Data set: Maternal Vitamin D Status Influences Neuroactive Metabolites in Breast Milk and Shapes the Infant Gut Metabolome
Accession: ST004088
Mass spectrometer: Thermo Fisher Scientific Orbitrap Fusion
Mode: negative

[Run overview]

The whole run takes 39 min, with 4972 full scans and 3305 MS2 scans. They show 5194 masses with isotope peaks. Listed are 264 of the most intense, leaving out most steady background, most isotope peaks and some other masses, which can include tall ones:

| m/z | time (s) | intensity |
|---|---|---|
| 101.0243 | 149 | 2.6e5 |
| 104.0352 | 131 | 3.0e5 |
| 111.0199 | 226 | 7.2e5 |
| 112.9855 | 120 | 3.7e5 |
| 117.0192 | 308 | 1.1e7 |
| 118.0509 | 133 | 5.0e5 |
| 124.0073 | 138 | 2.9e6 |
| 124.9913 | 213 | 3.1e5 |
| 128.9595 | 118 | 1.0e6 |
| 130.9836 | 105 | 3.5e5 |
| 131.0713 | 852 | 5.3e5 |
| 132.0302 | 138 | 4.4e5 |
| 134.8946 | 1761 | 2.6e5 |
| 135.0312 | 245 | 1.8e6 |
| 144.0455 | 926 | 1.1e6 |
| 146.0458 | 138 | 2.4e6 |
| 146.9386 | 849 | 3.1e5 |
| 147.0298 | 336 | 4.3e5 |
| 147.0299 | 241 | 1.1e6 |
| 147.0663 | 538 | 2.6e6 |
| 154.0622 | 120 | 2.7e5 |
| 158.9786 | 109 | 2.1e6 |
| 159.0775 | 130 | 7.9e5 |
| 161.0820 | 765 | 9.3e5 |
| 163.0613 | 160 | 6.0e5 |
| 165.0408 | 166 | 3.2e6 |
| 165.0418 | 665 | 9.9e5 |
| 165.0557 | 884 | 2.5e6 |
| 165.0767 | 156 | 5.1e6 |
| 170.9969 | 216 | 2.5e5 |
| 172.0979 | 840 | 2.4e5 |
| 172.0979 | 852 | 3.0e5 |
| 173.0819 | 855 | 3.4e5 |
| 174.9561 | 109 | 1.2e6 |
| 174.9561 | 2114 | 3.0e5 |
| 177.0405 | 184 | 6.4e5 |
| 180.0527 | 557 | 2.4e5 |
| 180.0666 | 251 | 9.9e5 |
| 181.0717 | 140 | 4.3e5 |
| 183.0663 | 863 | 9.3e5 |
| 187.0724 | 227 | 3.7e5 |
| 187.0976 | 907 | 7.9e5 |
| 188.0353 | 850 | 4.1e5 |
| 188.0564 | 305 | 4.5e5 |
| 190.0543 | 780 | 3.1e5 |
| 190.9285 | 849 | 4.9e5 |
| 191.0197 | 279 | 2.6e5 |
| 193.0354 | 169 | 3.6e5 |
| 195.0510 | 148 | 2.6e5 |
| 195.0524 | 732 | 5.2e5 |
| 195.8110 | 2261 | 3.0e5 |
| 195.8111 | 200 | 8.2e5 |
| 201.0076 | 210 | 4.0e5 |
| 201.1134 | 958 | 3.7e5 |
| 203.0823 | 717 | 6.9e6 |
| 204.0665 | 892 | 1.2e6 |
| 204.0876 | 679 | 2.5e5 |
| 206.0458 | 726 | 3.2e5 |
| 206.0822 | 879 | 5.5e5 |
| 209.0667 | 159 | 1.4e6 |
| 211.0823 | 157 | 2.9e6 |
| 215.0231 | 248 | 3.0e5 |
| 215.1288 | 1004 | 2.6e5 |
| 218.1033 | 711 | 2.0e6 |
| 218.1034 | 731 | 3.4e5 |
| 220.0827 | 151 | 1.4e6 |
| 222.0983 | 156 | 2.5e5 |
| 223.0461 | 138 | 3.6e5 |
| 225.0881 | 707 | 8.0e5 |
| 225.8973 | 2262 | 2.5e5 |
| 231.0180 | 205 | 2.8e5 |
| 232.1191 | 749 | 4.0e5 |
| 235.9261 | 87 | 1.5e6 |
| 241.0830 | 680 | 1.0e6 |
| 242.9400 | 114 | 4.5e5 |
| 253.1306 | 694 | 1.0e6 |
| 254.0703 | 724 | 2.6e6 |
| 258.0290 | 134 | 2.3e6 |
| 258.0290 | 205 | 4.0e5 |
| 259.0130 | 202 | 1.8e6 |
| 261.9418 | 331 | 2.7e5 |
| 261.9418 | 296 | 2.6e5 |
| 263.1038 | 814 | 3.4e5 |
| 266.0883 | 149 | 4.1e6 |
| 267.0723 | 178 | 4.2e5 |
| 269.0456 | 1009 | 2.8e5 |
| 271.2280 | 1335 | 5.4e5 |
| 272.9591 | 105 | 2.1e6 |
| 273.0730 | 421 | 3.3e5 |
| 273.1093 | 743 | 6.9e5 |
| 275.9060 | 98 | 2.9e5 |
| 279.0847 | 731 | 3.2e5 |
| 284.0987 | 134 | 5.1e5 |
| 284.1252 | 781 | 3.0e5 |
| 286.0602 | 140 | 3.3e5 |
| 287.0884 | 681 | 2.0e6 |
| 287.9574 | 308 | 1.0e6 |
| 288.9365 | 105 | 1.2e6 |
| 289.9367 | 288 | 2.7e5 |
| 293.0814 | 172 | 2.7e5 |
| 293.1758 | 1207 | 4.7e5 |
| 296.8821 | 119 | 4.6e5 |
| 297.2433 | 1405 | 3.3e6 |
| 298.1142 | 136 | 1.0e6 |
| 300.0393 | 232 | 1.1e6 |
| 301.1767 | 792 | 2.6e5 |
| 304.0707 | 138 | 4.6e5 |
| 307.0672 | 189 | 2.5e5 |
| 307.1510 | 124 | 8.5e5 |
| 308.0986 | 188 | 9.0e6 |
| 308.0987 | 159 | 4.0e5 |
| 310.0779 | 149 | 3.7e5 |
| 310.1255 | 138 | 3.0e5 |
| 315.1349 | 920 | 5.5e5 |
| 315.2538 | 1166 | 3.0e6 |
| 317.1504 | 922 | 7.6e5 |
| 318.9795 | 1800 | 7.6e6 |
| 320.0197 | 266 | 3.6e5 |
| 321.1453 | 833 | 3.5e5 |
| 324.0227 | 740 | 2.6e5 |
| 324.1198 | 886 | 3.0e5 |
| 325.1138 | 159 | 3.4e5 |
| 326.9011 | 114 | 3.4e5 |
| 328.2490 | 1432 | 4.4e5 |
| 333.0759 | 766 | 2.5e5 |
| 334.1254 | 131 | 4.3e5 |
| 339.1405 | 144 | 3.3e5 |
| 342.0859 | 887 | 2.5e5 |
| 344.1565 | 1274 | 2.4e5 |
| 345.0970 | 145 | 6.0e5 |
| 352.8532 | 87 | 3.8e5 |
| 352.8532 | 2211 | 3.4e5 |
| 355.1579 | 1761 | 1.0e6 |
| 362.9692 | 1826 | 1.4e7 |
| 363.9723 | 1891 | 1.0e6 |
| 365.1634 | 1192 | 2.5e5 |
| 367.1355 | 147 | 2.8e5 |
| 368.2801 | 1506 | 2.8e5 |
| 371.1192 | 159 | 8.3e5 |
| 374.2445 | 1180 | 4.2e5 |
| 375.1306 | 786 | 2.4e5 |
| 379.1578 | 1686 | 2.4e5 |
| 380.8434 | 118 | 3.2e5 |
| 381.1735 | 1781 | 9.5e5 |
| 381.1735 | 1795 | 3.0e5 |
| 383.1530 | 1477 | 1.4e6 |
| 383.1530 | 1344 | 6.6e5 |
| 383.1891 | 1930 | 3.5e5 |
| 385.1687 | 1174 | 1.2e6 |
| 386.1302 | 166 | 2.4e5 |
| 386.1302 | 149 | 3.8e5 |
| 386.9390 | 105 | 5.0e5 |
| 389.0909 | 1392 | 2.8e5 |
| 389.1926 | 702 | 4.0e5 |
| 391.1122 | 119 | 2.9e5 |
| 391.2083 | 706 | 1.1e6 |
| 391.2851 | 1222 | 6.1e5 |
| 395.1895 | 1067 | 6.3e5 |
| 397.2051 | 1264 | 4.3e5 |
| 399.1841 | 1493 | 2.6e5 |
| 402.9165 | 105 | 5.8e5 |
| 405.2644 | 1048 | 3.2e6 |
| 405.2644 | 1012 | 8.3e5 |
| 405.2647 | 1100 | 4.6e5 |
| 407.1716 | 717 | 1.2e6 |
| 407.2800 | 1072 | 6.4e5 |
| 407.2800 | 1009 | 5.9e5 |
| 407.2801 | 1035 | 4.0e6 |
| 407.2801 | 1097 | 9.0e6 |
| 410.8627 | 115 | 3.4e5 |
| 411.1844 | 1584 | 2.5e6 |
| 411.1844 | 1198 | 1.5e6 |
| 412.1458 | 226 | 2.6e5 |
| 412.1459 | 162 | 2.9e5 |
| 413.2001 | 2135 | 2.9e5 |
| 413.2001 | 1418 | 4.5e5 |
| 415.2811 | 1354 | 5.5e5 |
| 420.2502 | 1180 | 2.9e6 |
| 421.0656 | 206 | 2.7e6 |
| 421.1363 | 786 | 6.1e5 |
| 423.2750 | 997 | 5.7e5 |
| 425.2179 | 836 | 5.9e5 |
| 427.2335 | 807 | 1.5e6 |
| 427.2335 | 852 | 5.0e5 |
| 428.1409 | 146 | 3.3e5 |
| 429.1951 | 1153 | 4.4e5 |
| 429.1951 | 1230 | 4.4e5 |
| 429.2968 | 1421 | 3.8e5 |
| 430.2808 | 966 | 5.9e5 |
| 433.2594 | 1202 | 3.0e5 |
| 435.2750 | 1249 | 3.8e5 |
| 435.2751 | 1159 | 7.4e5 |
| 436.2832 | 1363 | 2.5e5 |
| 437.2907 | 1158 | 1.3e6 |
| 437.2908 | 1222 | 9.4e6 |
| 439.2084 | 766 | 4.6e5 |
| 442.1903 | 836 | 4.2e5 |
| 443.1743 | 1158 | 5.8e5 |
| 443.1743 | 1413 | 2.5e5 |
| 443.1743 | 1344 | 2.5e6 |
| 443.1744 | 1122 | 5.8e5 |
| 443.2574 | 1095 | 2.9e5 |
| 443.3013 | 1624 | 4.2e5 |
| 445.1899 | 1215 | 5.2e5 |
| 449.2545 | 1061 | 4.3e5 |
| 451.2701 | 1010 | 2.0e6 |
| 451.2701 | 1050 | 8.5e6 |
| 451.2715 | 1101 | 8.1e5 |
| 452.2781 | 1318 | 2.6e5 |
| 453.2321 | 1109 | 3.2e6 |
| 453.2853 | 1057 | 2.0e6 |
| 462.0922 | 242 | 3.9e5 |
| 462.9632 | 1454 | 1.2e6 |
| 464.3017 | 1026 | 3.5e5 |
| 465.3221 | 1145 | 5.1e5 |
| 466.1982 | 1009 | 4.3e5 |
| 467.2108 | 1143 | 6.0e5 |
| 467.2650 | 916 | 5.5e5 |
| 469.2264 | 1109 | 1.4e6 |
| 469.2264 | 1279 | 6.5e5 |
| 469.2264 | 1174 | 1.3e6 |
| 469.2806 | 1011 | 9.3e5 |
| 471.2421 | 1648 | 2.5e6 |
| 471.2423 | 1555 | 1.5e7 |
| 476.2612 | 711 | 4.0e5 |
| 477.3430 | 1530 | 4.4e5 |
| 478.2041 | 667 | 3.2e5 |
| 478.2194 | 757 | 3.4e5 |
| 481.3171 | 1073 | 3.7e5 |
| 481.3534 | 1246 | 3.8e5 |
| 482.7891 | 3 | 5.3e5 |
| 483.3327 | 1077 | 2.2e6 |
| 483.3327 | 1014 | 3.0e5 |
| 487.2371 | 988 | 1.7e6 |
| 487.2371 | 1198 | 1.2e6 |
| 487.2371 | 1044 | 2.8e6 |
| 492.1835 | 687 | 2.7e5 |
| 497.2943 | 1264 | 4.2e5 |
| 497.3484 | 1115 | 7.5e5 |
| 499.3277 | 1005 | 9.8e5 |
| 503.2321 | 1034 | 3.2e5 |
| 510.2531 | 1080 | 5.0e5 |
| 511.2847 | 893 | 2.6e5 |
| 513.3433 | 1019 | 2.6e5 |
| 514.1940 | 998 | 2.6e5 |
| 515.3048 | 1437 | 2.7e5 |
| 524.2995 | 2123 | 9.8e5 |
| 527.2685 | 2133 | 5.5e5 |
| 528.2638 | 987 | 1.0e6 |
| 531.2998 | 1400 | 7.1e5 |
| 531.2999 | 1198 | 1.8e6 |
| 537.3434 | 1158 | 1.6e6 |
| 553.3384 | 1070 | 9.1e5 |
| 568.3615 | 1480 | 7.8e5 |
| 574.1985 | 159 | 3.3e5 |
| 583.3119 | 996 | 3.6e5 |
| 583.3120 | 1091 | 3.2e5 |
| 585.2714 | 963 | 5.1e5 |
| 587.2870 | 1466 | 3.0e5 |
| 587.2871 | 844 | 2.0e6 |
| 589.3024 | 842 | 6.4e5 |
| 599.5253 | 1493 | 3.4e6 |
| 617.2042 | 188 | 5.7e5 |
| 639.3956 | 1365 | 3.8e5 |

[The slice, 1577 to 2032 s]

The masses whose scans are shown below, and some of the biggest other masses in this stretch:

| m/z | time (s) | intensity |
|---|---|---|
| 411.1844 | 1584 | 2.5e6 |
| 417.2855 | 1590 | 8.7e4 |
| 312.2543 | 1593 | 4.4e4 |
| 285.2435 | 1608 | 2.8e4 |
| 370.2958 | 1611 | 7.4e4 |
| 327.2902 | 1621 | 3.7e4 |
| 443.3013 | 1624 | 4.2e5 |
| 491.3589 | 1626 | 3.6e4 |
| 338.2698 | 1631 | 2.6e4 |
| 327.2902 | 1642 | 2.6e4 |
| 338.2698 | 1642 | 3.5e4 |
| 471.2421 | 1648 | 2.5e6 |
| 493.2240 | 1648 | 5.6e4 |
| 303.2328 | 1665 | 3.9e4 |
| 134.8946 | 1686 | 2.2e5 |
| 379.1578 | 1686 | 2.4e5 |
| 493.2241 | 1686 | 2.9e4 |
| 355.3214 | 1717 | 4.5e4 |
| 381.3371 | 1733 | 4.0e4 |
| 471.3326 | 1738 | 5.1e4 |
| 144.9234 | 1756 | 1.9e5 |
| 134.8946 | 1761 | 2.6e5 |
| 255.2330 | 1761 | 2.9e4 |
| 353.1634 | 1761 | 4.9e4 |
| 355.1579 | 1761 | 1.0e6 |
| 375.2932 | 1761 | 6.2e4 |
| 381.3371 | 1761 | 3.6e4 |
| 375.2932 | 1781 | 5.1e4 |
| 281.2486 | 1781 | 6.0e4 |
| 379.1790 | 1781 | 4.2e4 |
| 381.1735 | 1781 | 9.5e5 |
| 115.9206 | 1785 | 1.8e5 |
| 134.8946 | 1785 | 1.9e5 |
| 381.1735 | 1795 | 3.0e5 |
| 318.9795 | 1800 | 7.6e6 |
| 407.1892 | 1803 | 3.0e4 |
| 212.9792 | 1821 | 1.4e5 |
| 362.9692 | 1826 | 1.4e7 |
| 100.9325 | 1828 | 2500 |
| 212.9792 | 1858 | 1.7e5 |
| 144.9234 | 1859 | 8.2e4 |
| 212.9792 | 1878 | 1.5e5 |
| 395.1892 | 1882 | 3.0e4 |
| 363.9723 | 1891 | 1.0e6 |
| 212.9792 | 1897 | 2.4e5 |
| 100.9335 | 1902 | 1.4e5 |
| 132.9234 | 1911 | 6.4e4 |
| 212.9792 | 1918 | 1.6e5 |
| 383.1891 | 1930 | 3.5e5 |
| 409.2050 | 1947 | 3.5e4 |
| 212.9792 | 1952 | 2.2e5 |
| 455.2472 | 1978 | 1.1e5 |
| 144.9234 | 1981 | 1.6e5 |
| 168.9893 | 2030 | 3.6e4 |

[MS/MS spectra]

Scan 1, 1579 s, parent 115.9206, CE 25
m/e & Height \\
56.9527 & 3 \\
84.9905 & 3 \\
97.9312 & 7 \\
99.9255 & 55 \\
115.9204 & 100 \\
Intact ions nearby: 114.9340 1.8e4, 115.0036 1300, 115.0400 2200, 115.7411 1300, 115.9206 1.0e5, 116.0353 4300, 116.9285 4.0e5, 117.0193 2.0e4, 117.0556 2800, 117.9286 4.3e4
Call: Reads as inorganic or metal-containing ion.

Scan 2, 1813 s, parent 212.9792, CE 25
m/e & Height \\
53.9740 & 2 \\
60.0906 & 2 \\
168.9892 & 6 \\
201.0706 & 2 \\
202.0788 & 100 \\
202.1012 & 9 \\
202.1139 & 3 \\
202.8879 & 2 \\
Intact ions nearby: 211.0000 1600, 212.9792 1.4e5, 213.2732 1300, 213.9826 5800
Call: Ion formula C4F7O2-; adduct and structure open. Much of the strong signal is not assigned to this ion.

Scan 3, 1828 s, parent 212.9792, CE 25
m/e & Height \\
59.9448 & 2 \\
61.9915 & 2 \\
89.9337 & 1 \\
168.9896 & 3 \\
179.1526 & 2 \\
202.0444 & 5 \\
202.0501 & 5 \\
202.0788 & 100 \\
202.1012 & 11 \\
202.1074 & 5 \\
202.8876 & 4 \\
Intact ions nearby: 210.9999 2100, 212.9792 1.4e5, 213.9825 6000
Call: Ion formula C4F7O2-; adduct and structure open. Much of the strong signal is not assigned to this ion.

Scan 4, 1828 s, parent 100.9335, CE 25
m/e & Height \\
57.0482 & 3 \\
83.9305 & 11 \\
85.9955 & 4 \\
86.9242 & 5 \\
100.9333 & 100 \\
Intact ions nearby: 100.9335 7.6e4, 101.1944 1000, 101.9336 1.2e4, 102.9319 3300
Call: Reads as inorganic or metal-containing ion.

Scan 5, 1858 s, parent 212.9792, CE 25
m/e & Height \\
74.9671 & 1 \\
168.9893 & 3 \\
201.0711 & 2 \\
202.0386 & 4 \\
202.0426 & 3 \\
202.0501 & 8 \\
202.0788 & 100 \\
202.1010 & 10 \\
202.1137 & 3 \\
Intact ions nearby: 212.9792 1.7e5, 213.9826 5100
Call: Ion formula C4F7O2-; adduct and structure open. Much of the strong signal is not assigned to this ion.

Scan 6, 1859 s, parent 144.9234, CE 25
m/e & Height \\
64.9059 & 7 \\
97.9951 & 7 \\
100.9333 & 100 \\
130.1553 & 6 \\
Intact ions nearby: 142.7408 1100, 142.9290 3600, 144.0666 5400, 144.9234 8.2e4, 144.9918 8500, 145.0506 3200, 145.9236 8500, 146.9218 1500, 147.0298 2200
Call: Reads as inorganic or metal-containing ion.

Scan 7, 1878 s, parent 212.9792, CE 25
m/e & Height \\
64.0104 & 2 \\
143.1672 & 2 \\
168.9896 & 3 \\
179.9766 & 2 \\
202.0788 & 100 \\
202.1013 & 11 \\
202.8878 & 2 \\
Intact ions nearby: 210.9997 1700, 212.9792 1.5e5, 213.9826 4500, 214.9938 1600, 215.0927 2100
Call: Ion formula C4F7O2-; adduct and structure open. Much of the strong signal is not assigned to this ion.

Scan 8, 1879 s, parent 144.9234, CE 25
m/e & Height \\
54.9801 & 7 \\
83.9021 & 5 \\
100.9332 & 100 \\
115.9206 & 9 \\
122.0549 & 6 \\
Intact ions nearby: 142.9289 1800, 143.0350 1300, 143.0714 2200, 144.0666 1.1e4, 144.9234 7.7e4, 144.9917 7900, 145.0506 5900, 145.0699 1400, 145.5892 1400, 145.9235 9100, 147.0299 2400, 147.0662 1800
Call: Reads as inorganic or metal-containing ion.

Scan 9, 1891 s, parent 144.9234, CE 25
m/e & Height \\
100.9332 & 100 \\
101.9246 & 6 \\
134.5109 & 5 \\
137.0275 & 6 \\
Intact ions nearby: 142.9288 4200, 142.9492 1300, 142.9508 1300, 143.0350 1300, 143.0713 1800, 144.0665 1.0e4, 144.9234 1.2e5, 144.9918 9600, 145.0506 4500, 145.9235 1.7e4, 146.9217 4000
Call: Reads as inorganic or metal-containing ion. This scan alone may not settle the call.

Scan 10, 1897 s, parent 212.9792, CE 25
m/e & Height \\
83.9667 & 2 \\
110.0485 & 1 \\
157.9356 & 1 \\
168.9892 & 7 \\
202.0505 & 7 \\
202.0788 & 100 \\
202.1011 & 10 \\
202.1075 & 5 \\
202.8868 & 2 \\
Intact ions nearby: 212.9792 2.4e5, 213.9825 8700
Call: Ion formula C4F7O2-; adduct and structure open. Much of the strong signal is not assigned to this ion.

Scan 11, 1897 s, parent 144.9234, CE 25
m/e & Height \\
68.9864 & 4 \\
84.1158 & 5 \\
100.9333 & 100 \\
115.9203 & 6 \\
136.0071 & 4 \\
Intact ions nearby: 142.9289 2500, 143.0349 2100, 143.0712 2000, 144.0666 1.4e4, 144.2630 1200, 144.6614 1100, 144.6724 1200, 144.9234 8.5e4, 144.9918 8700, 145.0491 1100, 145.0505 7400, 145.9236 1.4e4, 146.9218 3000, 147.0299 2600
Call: Reads as inorganic or metal-containing ion.

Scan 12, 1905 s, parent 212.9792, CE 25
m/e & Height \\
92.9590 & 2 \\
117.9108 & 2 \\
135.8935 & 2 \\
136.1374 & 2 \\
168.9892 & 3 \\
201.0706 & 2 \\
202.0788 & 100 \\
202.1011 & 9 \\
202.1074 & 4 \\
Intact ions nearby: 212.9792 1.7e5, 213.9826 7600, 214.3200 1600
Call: Ion formula C4F7O2-; adduct and structure open. Much of the strong signal is not assigned to this ion.

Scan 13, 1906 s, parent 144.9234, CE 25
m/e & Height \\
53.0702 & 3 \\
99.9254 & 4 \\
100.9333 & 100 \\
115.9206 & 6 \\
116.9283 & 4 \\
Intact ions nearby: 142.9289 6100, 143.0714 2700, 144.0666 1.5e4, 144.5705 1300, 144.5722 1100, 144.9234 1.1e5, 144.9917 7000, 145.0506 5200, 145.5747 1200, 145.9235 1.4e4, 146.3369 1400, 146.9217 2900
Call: Reads as inorganic or metal-containing ion.

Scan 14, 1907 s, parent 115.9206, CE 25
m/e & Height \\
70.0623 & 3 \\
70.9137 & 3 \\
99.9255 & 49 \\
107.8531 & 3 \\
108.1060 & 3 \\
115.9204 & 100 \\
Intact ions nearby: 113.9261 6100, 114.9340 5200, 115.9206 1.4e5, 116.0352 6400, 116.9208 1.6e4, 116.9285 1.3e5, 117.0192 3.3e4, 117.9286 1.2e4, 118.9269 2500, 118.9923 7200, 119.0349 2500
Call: Reads as inorganic or metal-containing ion.

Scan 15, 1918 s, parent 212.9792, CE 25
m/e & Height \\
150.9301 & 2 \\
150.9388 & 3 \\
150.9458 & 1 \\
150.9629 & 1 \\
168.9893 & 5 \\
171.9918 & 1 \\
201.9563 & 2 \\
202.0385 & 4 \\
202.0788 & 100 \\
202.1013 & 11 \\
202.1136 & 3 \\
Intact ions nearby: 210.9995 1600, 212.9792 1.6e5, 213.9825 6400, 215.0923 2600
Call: Ion formula C4F7O2-; adduct and structure open. Much of the strong signal is not assigned to this ion.

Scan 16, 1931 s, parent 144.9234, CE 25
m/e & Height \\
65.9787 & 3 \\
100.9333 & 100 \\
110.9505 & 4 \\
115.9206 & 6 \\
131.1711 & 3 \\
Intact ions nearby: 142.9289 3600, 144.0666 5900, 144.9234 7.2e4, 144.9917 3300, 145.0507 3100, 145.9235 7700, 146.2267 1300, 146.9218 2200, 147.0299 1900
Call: Reads as inorganic or metal-containing ion.

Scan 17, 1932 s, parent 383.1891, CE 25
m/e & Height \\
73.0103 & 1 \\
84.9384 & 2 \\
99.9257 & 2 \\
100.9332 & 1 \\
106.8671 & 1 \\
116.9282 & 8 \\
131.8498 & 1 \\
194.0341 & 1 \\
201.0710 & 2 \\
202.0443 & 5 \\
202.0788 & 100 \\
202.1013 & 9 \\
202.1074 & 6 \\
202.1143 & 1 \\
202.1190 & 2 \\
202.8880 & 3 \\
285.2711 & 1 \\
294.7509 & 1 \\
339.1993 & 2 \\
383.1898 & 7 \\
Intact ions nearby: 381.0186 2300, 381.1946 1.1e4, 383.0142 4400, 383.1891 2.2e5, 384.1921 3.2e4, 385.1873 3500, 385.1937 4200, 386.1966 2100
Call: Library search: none. Ranked ion formulas (unconfirmed): C20H31O5S-, score 0.08.

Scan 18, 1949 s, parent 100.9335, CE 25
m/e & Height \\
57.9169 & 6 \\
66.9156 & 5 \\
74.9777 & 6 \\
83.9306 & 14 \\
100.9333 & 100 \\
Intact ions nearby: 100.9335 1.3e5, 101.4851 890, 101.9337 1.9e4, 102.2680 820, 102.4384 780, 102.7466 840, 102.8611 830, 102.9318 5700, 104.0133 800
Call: Reads as inorganic or metal-containing ion.

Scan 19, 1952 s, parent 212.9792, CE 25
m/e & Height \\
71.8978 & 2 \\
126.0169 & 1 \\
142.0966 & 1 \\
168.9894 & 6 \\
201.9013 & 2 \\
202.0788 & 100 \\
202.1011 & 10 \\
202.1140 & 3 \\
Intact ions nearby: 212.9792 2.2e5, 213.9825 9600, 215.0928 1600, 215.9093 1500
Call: Ion formula C4F7O2-; adduct and structure open. Much of the strong signal is not assigned to this ion.

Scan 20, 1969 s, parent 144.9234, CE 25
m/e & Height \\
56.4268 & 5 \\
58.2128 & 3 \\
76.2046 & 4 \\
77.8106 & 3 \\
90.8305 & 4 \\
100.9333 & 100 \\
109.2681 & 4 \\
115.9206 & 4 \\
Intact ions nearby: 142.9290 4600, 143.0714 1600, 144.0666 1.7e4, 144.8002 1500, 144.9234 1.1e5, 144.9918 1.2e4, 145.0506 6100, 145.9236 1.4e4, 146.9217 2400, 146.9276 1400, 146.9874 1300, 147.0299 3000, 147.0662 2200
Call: Reads as inorganic or metal-containing ion.

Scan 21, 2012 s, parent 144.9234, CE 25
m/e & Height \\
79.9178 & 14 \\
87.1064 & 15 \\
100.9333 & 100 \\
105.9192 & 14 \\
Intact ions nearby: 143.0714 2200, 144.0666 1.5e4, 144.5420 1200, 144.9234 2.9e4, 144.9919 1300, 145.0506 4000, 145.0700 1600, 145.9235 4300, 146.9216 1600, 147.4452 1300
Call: Reads as inorganic or metal-containing ion.

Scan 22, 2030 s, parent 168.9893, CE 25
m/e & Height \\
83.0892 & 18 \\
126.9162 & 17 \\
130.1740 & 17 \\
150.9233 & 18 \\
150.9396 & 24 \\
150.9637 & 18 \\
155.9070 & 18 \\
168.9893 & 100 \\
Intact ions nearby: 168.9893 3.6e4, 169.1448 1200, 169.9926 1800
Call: Reads as inorganic or metal-containing ion.

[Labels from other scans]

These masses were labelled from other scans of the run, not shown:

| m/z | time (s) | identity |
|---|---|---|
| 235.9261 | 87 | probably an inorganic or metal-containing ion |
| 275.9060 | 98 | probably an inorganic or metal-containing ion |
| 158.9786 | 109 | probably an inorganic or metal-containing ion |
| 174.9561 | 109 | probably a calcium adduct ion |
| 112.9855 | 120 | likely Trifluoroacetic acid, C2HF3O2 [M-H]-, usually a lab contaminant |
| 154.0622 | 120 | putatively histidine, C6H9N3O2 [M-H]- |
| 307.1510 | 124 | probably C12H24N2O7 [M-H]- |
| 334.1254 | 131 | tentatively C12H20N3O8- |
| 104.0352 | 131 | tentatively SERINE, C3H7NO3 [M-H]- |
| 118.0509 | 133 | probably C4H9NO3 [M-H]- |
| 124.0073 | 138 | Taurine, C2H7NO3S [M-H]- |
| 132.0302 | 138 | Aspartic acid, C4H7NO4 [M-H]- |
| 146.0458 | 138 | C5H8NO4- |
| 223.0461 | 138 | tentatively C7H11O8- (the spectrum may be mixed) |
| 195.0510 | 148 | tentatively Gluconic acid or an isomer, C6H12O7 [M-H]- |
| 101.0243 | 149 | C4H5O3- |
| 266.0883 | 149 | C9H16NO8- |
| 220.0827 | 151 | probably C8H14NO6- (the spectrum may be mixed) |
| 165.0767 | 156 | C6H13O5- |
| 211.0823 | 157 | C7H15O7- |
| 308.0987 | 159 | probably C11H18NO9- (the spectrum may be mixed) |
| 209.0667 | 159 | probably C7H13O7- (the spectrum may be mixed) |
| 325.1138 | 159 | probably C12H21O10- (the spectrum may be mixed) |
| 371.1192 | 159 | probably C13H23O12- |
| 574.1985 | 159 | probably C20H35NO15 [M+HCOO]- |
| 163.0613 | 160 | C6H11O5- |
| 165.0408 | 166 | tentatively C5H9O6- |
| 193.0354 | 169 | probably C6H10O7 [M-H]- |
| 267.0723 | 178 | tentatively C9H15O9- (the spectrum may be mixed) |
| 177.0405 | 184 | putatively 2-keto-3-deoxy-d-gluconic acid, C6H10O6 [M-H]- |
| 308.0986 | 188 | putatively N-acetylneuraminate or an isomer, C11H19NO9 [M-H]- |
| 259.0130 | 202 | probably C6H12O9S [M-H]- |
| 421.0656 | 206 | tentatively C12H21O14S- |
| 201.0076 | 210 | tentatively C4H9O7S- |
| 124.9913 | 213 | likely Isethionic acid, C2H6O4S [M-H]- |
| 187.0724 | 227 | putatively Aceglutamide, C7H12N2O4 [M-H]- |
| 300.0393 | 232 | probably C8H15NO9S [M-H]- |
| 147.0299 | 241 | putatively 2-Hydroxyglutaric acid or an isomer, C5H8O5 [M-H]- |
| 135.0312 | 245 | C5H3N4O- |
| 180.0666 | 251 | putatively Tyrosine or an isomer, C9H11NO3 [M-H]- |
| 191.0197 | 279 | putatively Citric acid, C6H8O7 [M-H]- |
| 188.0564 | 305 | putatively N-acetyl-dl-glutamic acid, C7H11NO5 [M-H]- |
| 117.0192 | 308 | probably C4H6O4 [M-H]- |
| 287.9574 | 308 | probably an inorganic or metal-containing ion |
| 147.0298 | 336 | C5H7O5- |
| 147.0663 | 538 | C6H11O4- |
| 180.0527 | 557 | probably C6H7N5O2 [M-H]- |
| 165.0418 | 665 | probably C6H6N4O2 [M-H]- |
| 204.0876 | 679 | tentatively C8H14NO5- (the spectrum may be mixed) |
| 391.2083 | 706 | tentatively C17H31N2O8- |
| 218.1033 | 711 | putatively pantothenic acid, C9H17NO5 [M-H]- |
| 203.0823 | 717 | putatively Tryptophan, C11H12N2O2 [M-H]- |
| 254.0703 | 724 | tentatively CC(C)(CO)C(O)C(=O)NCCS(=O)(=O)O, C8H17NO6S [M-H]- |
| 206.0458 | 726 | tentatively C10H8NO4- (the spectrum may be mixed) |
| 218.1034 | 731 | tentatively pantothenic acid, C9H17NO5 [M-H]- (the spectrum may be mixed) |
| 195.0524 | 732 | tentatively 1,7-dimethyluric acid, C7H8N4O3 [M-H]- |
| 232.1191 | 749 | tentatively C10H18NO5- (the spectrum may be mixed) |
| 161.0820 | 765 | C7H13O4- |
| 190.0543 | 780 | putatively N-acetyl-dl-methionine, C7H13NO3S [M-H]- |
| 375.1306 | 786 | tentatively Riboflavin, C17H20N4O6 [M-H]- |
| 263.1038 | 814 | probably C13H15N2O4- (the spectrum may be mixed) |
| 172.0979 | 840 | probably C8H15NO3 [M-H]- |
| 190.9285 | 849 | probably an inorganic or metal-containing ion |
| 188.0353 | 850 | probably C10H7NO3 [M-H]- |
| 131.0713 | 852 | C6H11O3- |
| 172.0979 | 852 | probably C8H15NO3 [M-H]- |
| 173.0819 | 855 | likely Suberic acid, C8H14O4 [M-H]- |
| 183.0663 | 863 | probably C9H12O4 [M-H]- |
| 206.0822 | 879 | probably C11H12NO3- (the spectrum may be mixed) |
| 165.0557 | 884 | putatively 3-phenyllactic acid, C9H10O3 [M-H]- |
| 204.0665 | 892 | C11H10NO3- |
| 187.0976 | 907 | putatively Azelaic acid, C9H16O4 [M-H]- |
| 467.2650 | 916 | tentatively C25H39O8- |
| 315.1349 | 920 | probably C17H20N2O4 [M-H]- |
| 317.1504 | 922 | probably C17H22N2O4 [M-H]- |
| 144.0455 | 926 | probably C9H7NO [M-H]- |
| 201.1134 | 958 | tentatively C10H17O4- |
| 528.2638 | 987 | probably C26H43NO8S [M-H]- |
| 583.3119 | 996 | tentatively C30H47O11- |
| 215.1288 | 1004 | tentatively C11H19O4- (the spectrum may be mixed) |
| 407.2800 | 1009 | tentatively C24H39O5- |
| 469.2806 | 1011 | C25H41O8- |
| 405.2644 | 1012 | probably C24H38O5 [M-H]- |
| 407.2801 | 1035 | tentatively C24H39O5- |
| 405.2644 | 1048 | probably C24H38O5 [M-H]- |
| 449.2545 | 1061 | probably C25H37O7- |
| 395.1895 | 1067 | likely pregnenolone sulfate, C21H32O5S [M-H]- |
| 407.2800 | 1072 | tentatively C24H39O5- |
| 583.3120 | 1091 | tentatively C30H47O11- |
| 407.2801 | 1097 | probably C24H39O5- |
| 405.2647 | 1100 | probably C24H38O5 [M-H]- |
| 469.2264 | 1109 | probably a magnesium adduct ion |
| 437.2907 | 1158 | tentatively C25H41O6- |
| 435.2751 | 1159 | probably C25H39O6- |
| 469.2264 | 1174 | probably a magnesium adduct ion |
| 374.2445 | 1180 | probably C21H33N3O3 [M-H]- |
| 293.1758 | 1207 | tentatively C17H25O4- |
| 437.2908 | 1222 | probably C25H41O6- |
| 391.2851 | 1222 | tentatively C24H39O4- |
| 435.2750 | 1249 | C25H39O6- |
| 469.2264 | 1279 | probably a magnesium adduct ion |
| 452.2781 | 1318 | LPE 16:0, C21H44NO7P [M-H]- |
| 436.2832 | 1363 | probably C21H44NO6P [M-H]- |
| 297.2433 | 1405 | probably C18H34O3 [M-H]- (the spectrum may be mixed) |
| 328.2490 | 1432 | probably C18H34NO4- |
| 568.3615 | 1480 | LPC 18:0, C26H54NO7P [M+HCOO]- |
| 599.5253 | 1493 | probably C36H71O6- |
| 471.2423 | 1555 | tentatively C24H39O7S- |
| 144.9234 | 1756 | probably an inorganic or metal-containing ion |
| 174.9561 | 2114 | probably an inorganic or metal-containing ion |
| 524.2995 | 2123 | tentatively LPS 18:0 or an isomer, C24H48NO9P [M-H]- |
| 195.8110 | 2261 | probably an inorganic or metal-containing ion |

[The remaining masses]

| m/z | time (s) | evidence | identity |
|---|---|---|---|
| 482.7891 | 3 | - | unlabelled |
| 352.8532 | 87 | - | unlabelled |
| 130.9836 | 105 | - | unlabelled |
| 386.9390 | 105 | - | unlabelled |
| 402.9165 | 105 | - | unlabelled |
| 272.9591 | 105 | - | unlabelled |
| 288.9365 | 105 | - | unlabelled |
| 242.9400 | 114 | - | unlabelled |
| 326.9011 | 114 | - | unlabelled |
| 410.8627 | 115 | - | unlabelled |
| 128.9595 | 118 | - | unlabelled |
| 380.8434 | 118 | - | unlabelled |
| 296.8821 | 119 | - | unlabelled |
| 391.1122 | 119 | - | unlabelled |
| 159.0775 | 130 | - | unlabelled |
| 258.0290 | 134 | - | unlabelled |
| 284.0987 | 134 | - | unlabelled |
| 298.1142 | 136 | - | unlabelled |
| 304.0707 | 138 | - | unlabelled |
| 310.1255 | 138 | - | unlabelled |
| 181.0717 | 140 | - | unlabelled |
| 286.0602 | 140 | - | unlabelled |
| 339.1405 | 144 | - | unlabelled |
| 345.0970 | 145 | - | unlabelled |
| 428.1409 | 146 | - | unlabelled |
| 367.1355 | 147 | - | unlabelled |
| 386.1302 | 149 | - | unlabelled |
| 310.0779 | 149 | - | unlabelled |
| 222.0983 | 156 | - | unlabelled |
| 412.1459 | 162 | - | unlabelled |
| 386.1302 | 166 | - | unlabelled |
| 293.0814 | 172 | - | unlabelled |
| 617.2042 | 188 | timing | probably [2M-H]- of the molecule that gives 308.0986 (putatively N-acetylneuraminate or an isomer) |
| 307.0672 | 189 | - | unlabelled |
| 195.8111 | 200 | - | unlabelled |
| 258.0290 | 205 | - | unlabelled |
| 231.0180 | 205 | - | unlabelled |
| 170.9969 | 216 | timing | probably [M+HCOO]- of the molecule that gives 124.9913 (likely Isethionic acid) |
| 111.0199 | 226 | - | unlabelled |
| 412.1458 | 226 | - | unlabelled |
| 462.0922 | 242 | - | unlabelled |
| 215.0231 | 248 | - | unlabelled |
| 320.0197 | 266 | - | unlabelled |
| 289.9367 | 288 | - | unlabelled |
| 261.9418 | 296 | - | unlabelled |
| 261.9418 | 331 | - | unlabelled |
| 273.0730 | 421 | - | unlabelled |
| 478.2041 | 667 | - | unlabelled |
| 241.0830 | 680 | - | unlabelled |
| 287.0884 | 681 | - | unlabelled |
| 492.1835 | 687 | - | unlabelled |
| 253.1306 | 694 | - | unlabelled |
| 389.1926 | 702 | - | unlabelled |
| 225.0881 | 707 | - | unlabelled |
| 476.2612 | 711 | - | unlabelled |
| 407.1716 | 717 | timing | probably [2M-H]- of the molecule that gives 203.0823 (putatively Tryptophan) |
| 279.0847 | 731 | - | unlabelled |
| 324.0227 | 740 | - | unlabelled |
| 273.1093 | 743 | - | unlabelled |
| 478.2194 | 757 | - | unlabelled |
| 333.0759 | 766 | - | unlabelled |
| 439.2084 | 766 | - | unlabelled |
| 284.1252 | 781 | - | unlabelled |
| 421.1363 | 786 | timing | probably [M+HCOO]- of the molecule that gives 375.1306 (tentatively Riboflavin) |
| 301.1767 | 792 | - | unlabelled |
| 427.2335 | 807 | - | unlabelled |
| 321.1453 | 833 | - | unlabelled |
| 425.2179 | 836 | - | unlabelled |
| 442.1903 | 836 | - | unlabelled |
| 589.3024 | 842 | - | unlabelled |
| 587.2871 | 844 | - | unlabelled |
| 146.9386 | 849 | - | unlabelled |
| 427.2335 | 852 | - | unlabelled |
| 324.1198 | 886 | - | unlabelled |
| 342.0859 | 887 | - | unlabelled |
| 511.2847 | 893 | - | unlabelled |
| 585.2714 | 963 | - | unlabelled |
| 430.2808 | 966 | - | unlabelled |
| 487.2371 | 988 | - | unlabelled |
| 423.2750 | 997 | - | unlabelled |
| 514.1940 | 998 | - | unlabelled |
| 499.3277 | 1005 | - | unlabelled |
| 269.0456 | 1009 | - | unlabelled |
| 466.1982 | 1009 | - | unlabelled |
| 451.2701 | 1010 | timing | probably [M+HCOO]- of the molecule that gives 405.2644 (C24H38O5) |
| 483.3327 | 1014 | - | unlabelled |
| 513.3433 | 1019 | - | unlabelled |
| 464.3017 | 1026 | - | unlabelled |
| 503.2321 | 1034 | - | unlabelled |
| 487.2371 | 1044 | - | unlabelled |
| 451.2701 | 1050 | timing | probably [M+HCOO]- of the molecule that gives 405.2644 (C24H38O5) |
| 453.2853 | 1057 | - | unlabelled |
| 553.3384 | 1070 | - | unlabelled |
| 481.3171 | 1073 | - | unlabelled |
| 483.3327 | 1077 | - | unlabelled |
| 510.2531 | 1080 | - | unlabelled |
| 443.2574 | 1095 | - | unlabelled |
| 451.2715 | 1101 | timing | probably [M+HCOO]- of the molecule that gives 405.2647 (C24H38O5) |
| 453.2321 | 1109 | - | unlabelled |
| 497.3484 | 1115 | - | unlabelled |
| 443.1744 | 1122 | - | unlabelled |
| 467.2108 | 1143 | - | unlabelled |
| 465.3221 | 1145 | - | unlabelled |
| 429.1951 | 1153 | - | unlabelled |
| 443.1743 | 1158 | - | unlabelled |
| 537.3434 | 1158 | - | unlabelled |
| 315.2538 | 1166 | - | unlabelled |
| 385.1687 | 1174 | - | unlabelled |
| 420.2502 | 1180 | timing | probably [M+HCOO]- of the molecule that gives 374.2445 (C21H33N3O3) |
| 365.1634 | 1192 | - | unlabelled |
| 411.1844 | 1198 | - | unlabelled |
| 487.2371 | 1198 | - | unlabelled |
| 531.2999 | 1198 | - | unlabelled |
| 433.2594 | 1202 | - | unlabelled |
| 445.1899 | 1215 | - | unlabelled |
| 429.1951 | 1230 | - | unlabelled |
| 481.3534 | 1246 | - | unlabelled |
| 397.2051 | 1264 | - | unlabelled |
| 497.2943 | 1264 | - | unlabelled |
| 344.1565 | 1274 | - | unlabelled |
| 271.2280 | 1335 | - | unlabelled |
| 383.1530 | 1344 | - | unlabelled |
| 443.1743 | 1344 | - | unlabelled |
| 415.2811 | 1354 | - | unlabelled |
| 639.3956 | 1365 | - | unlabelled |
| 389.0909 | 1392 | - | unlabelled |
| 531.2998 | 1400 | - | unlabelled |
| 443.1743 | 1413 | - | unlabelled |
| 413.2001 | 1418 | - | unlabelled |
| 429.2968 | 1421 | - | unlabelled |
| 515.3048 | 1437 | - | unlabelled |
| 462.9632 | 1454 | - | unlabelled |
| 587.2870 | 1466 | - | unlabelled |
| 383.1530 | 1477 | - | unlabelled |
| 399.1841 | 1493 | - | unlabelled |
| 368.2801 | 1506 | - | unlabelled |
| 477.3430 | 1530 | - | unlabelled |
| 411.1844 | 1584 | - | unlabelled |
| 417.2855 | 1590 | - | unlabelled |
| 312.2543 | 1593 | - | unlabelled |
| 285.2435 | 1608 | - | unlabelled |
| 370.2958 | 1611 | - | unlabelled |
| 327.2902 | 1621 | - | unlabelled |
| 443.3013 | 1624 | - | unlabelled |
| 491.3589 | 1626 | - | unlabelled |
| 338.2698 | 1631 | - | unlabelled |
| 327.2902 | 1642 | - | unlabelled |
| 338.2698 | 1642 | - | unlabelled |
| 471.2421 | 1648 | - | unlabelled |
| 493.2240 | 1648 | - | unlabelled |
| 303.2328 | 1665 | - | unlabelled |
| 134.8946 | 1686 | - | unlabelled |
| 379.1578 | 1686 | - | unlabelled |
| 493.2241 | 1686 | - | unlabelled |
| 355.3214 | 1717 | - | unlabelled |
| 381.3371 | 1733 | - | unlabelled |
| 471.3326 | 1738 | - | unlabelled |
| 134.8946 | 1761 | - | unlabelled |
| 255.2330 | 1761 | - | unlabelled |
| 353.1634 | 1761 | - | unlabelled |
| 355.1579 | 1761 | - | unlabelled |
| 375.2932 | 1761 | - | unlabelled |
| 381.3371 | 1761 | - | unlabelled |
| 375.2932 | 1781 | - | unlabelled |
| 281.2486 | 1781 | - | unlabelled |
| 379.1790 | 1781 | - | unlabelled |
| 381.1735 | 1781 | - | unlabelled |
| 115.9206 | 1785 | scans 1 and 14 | probably an inorganic or metal-containing ion |
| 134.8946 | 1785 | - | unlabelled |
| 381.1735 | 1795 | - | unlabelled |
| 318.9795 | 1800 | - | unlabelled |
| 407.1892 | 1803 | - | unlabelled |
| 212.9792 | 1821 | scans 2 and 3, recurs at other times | probably C4F7O2- (the spectrum may be mixed) (perhaps background, or a peak's tail) |
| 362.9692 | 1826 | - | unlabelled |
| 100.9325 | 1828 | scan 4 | probably an inorganic or metal-containing ion |
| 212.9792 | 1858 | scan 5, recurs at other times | probably C4F7O2- (the spectrum may be mixed) (perhaps background, or a peak's tail) |
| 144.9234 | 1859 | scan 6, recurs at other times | probably an inorganic or metal-containing ion (perhaps background, or a peak's tail) |
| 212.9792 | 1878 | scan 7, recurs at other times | probably C4F7O2- (the spectrum may be mixed) (perhaps background, or a peak's tail) |
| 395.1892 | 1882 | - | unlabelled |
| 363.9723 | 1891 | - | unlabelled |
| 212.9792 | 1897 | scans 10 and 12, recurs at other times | probably C4F7O2- (the spectrum may be mixed) (perhaps background, or a peak's tail) |
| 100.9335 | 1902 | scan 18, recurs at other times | probably an inorganic or metal-containing ion (perhaps background, or a peak's tail) |
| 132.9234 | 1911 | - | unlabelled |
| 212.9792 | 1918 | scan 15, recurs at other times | probably C4F7O2- (the spectrum may be mixed) (perhaps background, or a peak's tail) |
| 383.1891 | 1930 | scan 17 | unlabelled |
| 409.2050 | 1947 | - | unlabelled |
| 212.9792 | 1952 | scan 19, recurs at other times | probably C4F7O2- (the spectrum may be mixed) (perhaps background, or a peak's tail) |
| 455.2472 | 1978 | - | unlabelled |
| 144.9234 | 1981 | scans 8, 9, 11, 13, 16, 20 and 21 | probably an inorganic or metal-containing ion |
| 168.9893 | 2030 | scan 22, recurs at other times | probably an inorganic or metal-containing ion (perhaps background, or a peak's tail) |
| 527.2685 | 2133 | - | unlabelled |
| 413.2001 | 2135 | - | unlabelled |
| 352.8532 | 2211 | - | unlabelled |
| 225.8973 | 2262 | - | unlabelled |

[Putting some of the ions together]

- At 188 s, 2 masses probably come from one molecule, putatively N-acetylneuraminate or an isomer (C11H19NO9): 308.0986 [M-H]- and 617.2042 [2M-H]-.
- At 213 s, 2 masses probably come from one molecule, likely Isethionic acid (C2H6O4S): 124.9913 [M-H]- and 170.9969 [M+HCOO]-.
- At 717 s, 2 masses probably come from one molecule, putatively Tryptophan (C11H12N2O2): 203.0823 [M-H]- and 407.1716 [2M-H]-.
- At 786 s, 2 masses probably come from one molecule, tentatively Riboflavin (C17H20N4O6): 375.1306 [M-H]- and 421.1363 [M+HCOO]-.
- At 1012 s, 2 masses probably come from one molecule, C24H38O5: 405.2644 [M-H]- and 451.2701 [M+HCOO]-.
- At 1048 s, 2 masses probably come from one molecule, C24H38O5: 405.2644 [M-H]- and 451.2701 [M+HCOO]-.
- At 1100 s, 2 masses probably come from one molecule, C24H38O5: 405.2647 [M-H]- and 451.2715 [M+HCOO]-.
- At 1180 s, 2 masses probably come from one molecule, C21H33N3O3: 374.2445 [M-H]- and 420.2502 [M+HCOO]-.